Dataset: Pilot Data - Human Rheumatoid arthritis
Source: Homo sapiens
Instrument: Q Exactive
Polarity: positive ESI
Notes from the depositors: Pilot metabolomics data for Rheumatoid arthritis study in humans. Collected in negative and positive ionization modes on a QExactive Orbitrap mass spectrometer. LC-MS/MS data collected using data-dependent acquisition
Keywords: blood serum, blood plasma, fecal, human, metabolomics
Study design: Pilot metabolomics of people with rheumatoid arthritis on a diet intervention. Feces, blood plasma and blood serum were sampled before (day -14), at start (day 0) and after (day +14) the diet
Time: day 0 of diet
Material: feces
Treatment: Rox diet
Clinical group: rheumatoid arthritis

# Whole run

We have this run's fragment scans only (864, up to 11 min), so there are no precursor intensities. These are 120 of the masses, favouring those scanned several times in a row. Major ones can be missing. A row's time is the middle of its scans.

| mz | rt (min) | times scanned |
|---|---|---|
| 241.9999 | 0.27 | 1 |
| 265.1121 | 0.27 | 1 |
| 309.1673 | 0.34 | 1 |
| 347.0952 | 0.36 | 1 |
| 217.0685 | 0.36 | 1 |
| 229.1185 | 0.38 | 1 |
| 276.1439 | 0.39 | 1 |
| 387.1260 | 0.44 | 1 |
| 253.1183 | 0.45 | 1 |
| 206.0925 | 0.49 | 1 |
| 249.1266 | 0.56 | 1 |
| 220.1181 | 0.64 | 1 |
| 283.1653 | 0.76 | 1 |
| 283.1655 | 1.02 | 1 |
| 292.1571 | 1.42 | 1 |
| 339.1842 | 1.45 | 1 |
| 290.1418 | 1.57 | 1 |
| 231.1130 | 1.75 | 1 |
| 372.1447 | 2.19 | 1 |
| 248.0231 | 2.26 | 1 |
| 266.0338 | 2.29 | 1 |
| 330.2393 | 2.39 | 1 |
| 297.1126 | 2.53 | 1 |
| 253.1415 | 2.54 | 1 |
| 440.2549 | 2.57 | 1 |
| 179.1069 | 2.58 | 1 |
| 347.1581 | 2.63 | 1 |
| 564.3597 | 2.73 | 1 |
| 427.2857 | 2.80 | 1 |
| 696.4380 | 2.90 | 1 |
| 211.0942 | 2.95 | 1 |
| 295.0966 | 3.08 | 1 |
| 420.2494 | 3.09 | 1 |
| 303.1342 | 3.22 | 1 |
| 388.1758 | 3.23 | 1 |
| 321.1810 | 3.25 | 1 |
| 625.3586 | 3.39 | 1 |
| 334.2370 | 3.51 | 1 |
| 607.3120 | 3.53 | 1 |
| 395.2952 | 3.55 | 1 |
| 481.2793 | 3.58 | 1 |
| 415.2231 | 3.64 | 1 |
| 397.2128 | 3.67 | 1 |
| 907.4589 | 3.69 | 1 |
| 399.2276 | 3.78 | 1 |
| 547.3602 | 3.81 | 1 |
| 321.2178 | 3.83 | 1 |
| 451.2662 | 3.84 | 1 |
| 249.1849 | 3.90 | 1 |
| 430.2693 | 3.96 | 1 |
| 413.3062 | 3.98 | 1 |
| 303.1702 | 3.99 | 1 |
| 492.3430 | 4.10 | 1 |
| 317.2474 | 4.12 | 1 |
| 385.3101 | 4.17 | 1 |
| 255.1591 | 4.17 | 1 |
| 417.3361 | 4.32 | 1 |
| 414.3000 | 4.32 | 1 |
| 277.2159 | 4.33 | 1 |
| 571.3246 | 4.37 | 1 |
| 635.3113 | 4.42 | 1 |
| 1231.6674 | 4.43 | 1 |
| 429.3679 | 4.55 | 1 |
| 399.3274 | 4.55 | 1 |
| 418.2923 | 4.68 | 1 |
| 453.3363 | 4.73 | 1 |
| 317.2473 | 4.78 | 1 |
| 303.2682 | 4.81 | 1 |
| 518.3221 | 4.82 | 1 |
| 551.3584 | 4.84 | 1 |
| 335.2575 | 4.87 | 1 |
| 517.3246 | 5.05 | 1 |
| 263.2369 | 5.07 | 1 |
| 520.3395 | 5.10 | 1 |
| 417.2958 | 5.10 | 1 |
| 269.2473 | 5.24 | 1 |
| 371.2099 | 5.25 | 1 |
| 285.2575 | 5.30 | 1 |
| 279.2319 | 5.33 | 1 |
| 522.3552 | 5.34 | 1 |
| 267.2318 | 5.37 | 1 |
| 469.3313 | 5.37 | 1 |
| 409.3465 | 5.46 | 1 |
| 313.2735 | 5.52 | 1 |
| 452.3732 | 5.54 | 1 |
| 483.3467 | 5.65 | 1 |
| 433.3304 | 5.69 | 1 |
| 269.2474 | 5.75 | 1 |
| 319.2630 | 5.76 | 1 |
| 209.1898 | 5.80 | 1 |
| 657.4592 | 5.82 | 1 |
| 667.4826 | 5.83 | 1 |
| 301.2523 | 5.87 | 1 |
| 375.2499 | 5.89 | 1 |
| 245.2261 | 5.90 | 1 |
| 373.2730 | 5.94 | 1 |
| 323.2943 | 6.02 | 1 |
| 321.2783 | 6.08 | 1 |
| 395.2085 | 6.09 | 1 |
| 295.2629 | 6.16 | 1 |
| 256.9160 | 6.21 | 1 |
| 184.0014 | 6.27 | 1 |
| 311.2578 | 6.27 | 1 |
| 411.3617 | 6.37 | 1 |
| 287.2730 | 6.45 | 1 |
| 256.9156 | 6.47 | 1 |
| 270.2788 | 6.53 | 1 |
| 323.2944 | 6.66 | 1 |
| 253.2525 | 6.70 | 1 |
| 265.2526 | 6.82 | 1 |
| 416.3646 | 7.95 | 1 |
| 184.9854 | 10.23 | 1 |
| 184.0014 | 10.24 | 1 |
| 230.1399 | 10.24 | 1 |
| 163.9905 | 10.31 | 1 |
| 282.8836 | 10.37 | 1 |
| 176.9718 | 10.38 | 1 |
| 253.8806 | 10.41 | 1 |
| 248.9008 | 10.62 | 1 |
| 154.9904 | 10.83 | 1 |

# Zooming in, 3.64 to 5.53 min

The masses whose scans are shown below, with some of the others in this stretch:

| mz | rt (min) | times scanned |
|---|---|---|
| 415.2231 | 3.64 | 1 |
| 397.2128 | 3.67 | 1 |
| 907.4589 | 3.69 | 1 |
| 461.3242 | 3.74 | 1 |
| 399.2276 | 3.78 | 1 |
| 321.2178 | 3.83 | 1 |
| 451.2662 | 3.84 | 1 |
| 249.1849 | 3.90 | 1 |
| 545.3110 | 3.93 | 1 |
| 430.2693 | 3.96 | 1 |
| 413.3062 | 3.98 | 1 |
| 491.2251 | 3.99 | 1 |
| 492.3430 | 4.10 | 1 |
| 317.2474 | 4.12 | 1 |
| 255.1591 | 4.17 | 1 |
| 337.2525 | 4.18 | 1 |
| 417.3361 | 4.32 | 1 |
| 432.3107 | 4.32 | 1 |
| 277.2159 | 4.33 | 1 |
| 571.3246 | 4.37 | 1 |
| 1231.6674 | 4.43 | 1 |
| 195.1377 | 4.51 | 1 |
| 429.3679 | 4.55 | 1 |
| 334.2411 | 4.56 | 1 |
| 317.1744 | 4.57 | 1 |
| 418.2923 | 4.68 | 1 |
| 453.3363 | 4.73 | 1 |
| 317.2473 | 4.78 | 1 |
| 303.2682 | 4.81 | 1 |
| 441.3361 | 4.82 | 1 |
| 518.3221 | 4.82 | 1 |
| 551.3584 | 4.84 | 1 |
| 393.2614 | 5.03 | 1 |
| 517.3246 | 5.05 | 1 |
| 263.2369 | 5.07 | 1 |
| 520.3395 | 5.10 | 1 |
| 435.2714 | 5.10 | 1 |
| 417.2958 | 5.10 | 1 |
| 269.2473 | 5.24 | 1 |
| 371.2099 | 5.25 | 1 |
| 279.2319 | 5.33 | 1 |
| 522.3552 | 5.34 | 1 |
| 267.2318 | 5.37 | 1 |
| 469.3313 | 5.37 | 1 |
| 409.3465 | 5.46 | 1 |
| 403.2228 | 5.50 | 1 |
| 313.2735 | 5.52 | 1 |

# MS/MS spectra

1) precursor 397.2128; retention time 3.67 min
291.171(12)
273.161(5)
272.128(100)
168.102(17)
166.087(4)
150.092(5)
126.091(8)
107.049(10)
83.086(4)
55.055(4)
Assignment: Best ion formula, uncertain: C23H29N2O4+. This ion alone may not settle the call. Estimated probability 0.83.
Peak formulas, by exact mass:
55.055 C4H7+
83.086 C6H11+
107.049 C7H7O+
126.091 C7H12NO+
150.092 C9H12NO+
168.102 C9H14NO2+
272.128 C16H18NO3+
273.161 C16H21N2O2+
291.171 C16H23N2O3+

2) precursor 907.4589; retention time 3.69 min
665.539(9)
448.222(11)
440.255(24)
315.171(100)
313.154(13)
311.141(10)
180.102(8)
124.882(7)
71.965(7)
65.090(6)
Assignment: Best ion formula, uncertain: C50H63N6O10+. Estimated probability 0.65.
Peak formulas, by exact mass:
180.102 C10H14NO2+
313.154 C18H21N2O3+
315.171 C18H23N2O3+
440.255 C25H34N3O4+

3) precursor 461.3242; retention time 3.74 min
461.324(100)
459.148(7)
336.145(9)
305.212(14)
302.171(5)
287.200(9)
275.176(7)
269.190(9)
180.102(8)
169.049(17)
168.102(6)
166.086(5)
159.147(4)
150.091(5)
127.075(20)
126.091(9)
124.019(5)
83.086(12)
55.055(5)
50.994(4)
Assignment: By mass alone: 150.091 C9H12NO+, 127.075 C7H11O2+, 126.091 C7H12NO+, 83.086 C6H11+. No confident formula. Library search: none.

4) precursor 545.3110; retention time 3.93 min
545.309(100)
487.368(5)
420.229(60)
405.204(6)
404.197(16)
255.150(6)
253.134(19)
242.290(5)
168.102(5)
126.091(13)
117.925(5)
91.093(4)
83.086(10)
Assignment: By mass alone: 126.091 C7H12NO+, 83.086 C6H11+. No confident formula. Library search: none.

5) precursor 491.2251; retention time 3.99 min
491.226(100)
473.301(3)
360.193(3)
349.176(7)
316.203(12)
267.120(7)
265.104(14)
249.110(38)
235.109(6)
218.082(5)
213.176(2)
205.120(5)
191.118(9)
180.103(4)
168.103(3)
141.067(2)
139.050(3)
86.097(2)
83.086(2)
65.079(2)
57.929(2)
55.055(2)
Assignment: By mass alone: 168.103 C9H14NO2+, 139.050 C6H7N2O2+, 86.097 C5H12N+, 83.086 C6H11+. No confident formula. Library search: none.

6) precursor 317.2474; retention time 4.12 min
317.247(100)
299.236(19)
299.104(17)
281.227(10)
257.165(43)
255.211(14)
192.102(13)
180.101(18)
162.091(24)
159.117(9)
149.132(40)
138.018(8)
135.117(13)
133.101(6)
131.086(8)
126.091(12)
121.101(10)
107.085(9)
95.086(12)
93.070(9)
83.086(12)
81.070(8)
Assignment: Ion formula C21H33O2+; adduct and structure open. A better scan would help confirm this. Estimated probability 0.96.
Peak formulas, by exact mass:
81.070 C6H9+
83.086 C6H11+
93.070 C7H9+
95.086 C7H11+
107.085 C8H11+
121.101 C9H13+
131.086 C10H11+
133.101 C10H13+
135.117 C10H15+
149.132 C11H17+
159.117 C12H15+
255.211 C19H27+ (C2H6O2 lost)
281.227 C21H29+ (2 H2O lost)
317.247 C21H33O2+ precursor

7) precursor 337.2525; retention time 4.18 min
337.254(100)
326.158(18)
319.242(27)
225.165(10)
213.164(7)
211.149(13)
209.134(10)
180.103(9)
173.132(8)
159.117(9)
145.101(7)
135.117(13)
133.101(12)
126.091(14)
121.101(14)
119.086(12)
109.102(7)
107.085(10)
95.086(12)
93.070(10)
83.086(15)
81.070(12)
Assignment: Best ion formula, uncertain: C24H33O+. Estimated probability 0.54.
Peak formulas, by exact mass:
81.070 C6H9+
83.086 C6H11+
93.070 C7H9+
95.086 C7H11+
107.085 C8H11+
109.102 C8H13+
119.086 C9H11+
121.101 C9H13+
133.101 C10H13+
135.117 C10H15+
145.101 C11H13+
159.117 C12H15+
173.132 C13H17+
211.149 C16H19+
213.164 C16H21+
225.165 C17H21+
319.242 C24H31+ (H2O lost)
337.254 C24H33O+ precursor

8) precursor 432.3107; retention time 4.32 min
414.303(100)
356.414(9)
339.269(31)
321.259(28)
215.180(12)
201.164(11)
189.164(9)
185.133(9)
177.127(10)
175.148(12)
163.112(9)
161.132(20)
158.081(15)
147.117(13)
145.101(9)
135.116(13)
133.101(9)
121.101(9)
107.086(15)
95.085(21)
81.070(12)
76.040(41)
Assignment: Ion formula C26H42NO4+; adduct and structure open. Estimated probability 1.00. Likely class: Steroids and steroid derivatives.
Peak formulas, by exact mass:
76.040 C2H6NO2+
81.070 C6H9+
95.085 C7H11+
107.086 C8H11+
121.101 C9H13+
133.101 C10H13+
135.116 C10H15+
145.101 C11H13+
147.117 C11H15+
158.081 C7H12NO3+
161.132 C12H17+
163.112 C11H15O+
175.148 C13H19+
177.127 C12H17O+
185.133 C14H17+
189.164 C14H21+
201.164 C15H21+
215.180 C16H23+
321.259 C24H33+
339.269 C24H35O+ (C2H7NO3 lost)

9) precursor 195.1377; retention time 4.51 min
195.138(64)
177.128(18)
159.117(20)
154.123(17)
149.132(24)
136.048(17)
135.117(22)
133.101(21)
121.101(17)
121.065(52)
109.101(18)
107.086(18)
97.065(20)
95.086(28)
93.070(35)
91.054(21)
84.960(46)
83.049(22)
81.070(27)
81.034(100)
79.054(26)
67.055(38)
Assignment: C12H19O2+; most likely C12H18O2 as [M+H]+. No structure assigned. Estimated probability 0.74.
Peak formulas, by exact mass:
67.055 C5H7+
79.054 C6H7+
81.034 C5H5O+
81.070 C6H9+
83.049 C5H7O+
91.054 C7H7+
93.070 C7H9+
95.086 C7H11+
97.065 C6H9O+ (C6H10O lost)
107.086 C8H11+ (C4H8O2 lost)
109.101 C8H13+ (C4H6O2 lost)
121.065 C8H9O+ (C4H10O lost)
121.101 C9H13+ (C3H6O2 lost)
133.101 C10H13+ (C2H6O2 lost)
135.117 C10H15+ (C2H4O2 lost)
149.132 C11H17+ (CH2O2 lost)
159.117 C12H15+ (2 H2O lost)
177.128 C12H17O+ (H2O lost)
195.138 C12H19O2+ precursor

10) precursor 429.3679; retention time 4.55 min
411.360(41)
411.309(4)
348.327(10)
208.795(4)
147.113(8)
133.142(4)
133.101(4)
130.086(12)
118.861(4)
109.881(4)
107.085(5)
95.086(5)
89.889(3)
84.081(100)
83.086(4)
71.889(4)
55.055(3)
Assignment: Tentatively 6-amino-2-(12-hydroxyoctadecanoylamino)hexanoic acid, CCCCCCC(O)CCCCCCCCCCC(=O)NC(CCCCN)C(=O)O or a related isomer (C24H48N2O4, [M+H]+). Estimated probability 0.52. Likely class: Carboxylic acids and derivatives.
Possible structures for C24H48N2O4 [M+H]+ (probability):
6-amino-2-(12-hydroxyoctadecanoylamino)hexanoic acid, CCCCCCC(O)CCCCCCCCCCC(=O)NC(CCCCN)C(=O)O (25%)
CCCCCCC(O)CCCCCCCCCCC(=O)NCCCCC(N)C(=O)O (in silico) (3%)
something else (72%)
Peak formulas, by exact mass:
83.086 C6H11+
84.081 C5H10N+
95.086 C7H11+
107.085 C8H11+
130.086 C6H12NO2+
147.113 C6H15N2O2+
348.327 C23H42NO+

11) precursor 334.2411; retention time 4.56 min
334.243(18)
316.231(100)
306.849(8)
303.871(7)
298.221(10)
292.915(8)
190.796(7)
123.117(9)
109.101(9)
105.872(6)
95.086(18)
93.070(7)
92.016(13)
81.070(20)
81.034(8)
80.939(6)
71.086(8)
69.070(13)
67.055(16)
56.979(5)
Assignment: Best ion formula, uncertain: C17H36NO3S+. Estimated probability 0.77.
Peak formulas, by exact mass:
56.979 C2HS+
67.055 C5H7+
69.070 C5H9+
71.086 C5H11+
81.034 C5H5O+
81.070 C6H9+
92.016 C2H6NOS+
93.070 C7H9+
95.086 C7H11+
109.101 C8H13+
123.117 C9H15+
298.221 C17H32NOS+ (2 H2O lost)
316.231 C17H34NO2S+ (H2O lost)
334.243 C17H36NO3S+ precursor

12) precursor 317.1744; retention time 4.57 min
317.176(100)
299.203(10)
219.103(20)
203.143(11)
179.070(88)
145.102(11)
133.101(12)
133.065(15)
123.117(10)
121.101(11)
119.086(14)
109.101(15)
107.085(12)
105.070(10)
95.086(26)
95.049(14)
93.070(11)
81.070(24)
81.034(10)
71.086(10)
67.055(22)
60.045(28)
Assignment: Best ion formula, uncertain: C19H25O4+. Estimated probability 0.84.
Peak formulas, by exact mass:
67.055 C5H7+
71.086 C5H11+
81.034 C5H5O+
81.070 C6H9+
93.070 C7H9+
95.049 C6H7O+
95.086 C7H11+
105.070 C8H9+
107.085 C8H11+
109.101 C8H13+
119.086 C9H11+
121.101 C9H13+
123.117 C9H15+
133.065 C9H9O+
133.101 C10H13+
145.102 C11H13+
179.070 C10H11O3+
203.143 C14H19O+
219.103 C13H15O3+ (C6H10O lost)
317.176 C19H25O4+ precursor

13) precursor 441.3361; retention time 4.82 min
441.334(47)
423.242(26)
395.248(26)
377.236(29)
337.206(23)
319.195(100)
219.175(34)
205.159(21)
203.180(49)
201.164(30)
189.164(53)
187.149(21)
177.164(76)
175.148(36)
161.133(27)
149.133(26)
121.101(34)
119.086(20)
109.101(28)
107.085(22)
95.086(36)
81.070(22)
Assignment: Ion formula C29H45O3+; adduct and structure open. Estimated probability 1.00.
Peak formulas, by exact mass:
81.070 C6H9+
95.086 C7H11+
107.085 C8H11+
109.101 C8H13+
119.086 C9H11+
121.101 C9H13+
149.133 C11H17+
161.133 C12H17+
175.148 C13H19+
177.164 C13H21+
187.149 C14H19+
189.164 C14H21+
201.164 C15H21+
203.180 C15H23+
205.159 C14H21O+
219.175 C15H23O+
441.334 C29H45O3+ precursor

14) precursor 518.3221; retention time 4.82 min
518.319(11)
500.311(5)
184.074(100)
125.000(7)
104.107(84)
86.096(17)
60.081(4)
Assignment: C26H49NO7P+; most likely C26H48NO7P as [M+H]+. No structure assigned. Estimated probability 0.90. Likely class: Glycerophospholipids.
Peak formulas, by exact mass:
60.081 C3H10N+
86.096 C5H12N+
104.107 C5H14NO+
125.000 C2H6O4P+
184.074 C5H15NO4P+
518.319 C26H49NO7P+ precursor

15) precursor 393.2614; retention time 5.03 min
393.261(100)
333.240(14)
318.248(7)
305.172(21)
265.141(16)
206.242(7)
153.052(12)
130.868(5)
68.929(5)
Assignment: Best ion formula, uncertain: C21H38NaO5+. Estimated probability 0.72.
Peak formulas, by exact mass:
153.052 C6H10NaO3+
265.141 C13H22NaO4+
305.172 C16H26NaO4+ (C5H12O lost)
333.240 C19H34NaO3+ (C2H4O2 lost)
393.261 C21H38NaO5+ precursor

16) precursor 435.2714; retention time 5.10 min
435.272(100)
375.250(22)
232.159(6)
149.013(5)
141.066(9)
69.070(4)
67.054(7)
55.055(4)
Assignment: Best ion formula, uncertain: C23H40NaO6+. Estimated probability 0.77.
Peak formulas, by exact mass:
55.055 C4H7+
67.054 C5H7+
69.070 C5H9+
375.250 C21H36NaO4+ (C2H4O2 lost)
435.272 C23H40NaO6+ precursor

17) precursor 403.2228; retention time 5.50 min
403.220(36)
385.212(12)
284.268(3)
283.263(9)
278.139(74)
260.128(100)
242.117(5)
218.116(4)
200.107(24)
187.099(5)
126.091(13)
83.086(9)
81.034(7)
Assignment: Best ion formula, uncertain: C22H31N2O5+. Estimated probability 0.74.
Peak formulas, by exact mass:
81.034 C5H5O+
83.086 C6H11+
126.091 C7H12NO+
200.107 C13H14NO+
260.128 C15H18NO3+
278.139 C15H20NO4+
385.212 C22H29N2O4+ (H2O lost)
403.220 C22H31N2O5+ precursor

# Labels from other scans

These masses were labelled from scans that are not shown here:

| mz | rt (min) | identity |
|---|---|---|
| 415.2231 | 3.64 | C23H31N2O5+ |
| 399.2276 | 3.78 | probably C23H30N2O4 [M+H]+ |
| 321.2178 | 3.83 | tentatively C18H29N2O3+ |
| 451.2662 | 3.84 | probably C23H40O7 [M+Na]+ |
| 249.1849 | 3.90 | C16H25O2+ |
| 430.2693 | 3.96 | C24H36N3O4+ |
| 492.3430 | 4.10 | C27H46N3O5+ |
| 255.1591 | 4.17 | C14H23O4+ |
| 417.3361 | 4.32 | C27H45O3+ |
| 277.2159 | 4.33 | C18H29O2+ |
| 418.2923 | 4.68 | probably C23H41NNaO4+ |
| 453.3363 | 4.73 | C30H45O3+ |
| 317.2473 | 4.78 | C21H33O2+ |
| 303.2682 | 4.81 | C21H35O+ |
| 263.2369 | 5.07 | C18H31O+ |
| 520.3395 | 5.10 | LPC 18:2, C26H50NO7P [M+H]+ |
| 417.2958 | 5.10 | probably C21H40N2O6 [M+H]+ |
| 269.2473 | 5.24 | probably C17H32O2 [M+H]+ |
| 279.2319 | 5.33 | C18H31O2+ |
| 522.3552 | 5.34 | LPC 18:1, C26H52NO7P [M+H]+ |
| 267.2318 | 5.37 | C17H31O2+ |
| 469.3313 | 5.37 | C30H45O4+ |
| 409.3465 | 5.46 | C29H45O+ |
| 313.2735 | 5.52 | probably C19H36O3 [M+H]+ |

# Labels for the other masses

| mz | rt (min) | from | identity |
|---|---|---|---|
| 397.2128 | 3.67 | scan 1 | tentatively C23H29N2O4+ |
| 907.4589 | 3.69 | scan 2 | tentatively C50H63N6O10+ |
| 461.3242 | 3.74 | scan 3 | unlabelled |
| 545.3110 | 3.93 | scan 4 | unlabelled |
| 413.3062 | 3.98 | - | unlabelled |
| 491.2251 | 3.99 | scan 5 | unlabelled |
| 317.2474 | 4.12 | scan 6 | probably C21H33O2+ |
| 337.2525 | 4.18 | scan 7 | tentatively C24H33O+ |
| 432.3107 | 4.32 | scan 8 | C26H42NO4+ |
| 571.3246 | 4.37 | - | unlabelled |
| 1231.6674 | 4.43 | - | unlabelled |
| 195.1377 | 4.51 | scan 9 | probably C12H18O2 [M+H]+ |
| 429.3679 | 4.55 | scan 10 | tentatively 6-amino-2-(12-hydroxyoctadecanoylamino)hexanoic acid or an isomer, C24H48N2O4 [M+H]+ |
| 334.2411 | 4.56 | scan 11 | tentatively C17H36NO3S+ |
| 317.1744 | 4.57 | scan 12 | tentatively C19H25O4+ |
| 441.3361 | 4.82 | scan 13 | C29H45O3+ |
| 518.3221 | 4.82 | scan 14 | probably C26H48NO7P [M+H]+ |
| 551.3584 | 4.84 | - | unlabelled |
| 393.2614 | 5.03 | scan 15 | tentatively C21H38NaO5+ |
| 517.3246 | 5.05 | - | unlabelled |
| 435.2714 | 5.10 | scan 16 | tentatively C23H40NaO6+ |
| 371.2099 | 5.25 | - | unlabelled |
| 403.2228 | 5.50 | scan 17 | tentatively C22H31N2O5+ |